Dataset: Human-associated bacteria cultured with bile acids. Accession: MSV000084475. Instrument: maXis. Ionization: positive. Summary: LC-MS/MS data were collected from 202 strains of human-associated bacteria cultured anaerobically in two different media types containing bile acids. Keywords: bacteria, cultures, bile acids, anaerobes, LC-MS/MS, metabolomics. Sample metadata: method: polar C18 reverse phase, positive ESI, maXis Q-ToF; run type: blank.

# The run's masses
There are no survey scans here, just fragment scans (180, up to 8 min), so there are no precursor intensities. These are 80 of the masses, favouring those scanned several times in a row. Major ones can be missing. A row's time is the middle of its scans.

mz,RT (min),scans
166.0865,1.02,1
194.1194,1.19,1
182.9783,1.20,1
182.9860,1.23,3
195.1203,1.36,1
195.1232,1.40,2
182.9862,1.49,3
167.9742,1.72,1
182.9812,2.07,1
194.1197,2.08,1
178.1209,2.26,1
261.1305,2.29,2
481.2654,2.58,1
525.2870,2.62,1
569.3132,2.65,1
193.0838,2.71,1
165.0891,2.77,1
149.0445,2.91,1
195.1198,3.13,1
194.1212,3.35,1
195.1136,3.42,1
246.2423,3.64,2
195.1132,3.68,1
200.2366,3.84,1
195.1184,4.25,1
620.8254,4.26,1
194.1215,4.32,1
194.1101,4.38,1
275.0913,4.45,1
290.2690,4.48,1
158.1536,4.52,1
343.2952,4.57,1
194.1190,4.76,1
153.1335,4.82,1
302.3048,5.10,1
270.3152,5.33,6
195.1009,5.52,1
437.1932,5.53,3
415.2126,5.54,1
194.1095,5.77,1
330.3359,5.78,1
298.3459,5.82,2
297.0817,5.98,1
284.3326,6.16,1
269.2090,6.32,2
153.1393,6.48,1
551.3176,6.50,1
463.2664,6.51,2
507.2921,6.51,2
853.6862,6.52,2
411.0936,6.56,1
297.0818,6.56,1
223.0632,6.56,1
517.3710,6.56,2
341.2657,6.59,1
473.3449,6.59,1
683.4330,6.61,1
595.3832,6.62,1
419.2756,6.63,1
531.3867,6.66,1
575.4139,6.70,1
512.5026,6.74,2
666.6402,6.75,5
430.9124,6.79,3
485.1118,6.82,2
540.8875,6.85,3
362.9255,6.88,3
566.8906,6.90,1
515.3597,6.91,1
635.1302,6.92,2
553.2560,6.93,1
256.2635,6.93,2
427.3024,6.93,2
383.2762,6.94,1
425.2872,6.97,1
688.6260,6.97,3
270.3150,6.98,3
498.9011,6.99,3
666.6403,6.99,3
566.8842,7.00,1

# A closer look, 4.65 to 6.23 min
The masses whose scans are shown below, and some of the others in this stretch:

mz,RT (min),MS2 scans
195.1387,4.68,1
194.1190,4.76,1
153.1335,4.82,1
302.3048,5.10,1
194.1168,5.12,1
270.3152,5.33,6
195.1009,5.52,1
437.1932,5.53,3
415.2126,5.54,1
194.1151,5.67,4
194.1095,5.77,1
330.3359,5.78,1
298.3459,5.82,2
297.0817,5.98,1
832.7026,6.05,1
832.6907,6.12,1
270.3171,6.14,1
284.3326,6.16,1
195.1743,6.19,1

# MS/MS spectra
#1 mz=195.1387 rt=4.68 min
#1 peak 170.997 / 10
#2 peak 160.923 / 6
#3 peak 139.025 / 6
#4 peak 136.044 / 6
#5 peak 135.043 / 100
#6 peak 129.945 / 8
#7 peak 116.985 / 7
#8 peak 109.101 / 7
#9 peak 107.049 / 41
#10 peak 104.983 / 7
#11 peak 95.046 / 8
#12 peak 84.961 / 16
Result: Tentative composition C12H19O2+. A better scan would help confirm this. Much of the strong signal is not assigned to this ion.

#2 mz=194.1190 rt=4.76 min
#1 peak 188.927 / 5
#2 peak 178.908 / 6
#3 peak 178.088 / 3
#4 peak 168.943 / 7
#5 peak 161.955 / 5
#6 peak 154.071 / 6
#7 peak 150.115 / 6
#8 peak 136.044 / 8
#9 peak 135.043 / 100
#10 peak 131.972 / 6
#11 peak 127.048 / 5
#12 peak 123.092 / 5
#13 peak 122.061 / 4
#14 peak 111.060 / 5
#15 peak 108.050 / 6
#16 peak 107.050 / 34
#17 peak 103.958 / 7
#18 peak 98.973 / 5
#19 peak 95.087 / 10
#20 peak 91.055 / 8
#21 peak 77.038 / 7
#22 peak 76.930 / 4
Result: By mass alone: 107.050 C7H7O+.

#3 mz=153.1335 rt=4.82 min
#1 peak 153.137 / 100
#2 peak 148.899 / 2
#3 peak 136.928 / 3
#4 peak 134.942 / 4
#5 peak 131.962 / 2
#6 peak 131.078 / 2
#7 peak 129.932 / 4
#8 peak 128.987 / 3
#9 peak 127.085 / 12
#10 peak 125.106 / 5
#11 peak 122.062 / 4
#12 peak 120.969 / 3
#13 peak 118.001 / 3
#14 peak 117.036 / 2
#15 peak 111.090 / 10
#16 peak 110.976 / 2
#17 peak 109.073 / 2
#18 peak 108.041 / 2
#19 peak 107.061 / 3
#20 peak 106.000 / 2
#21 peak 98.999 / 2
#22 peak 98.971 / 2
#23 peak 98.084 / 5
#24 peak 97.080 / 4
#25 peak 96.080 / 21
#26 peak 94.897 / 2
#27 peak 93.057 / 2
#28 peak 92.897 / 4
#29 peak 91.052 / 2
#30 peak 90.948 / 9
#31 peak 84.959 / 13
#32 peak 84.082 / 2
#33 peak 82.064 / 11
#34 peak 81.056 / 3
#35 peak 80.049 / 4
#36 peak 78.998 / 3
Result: Unknown.

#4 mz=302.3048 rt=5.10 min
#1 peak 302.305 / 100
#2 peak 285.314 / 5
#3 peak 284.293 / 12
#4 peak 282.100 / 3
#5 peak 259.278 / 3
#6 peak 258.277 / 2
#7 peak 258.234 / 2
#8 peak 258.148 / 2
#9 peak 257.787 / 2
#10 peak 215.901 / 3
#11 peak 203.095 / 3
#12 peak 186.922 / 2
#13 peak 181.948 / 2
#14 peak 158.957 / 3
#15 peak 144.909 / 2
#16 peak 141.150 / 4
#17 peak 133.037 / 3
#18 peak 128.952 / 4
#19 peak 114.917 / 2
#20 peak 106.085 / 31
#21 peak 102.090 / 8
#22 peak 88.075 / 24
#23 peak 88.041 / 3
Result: The ion is C18H40NO2+.
Assigned peaks:
- 88.075 C4H10NO+
- 106.085 C4H12NO2+
- 284.293 C18H38NO+ (H2O lost)
- 302.305 C18H40NO2+ (precursor)

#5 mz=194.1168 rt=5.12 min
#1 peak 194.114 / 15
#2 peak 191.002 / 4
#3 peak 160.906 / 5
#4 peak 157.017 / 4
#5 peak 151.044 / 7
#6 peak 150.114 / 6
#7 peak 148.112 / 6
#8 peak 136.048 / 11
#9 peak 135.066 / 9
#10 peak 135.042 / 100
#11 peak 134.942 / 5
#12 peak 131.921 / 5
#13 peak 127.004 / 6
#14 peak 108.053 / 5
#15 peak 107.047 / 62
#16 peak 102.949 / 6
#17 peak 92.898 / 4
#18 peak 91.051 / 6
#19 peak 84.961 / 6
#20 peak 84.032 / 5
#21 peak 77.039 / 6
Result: The ion is C11H16NO2+. A better scan would help confirm this. Much of the strong signal is not assigned to this ion.

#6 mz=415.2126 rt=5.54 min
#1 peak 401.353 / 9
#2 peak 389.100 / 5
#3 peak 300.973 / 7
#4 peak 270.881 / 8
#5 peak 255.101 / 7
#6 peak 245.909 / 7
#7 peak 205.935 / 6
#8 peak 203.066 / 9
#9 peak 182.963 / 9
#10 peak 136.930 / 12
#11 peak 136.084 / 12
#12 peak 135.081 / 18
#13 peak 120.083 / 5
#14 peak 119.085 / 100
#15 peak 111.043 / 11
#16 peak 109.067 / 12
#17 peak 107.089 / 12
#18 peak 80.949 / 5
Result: The ion is C24H31O6+. A better scan would help confirm this.
Assigned peaks:
- 119.085 C9H11+
- 135.081 C9H11O+
- 255.101 C16H15O3+

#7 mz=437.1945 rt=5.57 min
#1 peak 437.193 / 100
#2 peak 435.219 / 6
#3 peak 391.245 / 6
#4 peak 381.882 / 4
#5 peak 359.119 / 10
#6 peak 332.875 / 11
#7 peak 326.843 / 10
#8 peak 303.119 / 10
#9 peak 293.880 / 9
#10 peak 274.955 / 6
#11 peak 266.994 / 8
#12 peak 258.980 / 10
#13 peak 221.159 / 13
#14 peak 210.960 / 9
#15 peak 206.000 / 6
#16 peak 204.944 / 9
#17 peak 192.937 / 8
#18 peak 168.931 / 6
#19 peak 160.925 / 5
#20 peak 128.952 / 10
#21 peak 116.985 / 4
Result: Tentative composition C24H30NaO6+. A better scan would help confirm this.

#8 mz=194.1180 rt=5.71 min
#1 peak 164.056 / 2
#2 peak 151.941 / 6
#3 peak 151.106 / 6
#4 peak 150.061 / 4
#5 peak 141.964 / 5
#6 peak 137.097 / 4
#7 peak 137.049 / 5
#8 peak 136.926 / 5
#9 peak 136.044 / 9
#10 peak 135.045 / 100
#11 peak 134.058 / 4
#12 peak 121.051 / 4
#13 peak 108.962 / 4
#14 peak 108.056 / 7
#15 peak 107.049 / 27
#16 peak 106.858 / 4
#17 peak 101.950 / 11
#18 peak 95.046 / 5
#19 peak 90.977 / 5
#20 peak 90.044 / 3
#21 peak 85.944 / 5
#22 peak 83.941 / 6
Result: Tentative composition C11H16NO2+. A better scan would help confirm this.
Assigned peaks:
- 107.049 C7H7O+ (C4H9NO lost)
- 135.045 C8H7O2+ (C3H9N lost)

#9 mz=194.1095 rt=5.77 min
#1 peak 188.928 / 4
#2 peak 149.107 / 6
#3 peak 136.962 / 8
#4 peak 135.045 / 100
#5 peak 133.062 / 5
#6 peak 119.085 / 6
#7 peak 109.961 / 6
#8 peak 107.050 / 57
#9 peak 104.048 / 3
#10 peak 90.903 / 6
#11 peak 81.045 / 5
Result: Unknown.

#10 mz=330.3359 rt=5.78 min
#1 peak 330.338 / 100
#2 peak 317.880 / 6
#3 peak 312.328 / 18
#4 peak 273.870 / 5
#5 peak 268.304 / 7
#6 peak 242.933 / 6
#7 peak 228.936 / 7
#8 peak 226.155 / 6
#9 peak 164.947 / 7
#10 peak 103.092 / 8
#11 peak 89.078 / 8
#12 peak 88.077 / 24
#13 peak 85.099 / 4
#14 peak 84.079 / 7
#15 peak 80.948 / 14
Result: Tentative composition C20H44NO2+.

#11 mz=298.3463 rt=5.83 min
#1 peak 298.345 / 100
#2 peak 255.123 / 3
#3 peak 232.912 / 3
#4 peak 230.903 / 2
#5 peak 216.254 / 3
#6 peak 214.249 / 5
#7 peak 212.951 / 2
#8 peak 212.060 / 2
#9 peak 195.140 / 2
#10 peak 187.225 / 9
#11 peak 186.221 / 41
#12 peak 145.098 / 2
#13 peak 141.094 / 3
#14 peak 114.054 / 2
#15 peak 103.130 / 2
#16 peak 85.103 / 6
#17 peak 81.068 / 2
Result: The ion is C20H44N+. Class: Organonitrogen compounds. A better scan would help confirm this.
Assigned peaks:
- 186.221 C12H28N+
- 298.345 C20H44N+ (precursor)

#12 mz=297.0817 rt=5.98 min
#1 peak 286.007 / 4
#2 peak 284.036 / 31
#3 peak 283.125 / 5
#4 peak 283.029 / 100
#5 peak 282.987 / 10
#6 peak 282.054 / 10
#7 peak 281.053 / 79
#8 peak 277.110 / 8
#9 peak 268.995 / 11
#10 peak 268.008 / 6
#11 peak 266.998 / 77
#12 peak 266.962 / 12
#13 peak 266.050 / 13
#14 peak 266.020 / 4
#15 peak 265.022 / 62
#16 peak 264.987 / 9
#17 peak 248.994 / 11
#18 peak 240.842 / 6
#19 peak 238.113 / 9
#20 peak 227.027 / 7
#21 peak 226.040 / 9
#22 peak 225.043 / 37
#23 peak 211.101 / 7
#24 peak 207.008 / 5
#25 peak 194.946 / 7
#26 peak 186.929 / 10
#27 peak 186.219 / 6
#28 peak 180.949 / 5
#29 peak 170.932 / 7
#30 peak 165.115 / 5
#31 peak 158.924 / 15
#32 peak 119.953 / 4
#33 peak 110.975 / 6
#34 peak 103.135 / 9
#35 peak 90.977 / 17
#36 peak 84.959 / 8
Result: Likely siloxane background ion.

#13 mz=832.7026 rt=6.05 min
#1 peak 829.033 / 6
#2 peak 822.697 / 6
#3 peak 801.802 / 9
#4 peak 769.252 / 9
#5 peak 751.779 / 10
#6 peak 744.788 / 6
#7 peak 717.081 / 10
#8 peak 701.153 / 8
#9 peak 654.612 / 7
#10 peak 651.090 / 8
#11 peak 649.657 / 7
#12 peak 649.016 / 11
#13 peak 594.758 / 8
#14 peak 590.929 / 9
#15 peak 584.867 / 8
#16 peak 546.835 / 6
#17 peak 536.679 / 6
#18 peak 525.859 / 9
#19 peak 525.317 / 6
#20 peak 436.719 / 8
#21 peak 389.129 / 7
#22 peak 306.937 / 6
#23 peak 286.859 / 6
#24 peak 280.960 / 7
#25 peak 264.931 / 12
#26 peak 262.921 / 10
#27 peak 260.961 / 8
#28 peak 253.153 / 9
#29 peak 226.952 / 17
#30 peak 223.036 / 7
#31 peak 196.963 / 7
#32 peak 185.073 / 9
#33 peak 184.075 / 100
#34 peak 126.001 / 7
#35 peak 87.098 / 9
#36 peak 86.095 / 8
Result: Tentative composition C47H96N2O7P+.

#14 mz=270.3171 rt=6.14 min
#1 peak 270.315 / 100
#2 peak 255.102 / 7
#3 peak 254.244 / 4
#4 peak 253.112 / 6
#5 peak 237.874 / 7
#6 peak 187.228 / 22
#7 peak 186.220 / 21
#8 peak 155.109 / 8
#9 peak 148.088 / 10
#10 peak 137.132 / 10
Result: The ion is C18H40N+. A better scan would help confirm this.

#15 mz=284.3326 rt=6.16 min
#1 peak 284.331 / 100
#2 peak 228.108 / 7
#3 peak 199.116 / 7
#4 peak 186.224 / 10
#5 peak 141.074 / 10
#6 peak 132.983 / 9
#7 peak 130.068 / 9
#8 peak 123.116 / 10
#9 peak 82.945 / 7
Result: Tentative composition C19H42N+. A better scan would help confirm this.

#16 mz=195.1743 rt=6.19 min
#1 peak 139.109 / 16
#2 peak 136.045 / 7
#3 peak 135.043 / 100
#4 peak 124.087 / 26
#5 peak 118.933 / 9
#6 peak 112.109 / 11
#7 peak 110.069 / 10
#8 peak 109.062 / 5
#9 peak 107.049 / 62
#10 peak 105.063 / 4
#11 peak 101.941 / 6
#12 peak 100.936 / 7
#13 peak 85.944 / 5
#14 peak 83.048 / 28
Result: The ion is C13H23O+. A better scan would help confirm this.

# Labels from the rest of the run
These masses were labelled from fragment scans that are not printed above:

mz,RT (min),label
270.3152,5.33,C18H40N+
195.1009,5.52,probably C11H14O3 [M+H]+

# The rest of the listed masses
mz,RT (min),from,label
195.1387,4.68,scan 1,tentatively C12H19O2+ (the spectrum may be mixed)
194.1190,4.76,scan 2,no label
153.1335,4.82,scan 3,no label
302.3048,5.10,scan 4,C18H40NO2+
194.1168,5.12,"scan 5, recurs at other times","probably C11H16NO2+ (the spectrum may be mixed) (perhaps background, or a peak's tail)"
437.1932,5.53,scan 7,tentatively C24H30NaO6+
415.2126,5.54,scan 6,probably C24H31O6+
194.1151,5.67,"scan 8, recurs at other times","tentatively C11H16NO2+ (perhaps background, or a peak's tail)"
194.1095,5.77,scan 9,no label
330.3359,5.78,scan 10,tentatively C20H44NO2+
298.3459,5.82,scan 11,probably C20H44N+
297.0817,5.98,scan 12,probably a siloxane background ion
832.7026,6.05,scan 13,perhaps an isotope peak of C47H96N2O7P+
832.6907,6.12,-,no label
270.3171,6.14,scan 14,probably C18H40N+
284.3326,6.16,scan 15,tentatively C19H42N+
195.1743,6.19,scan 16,probably C13H23O+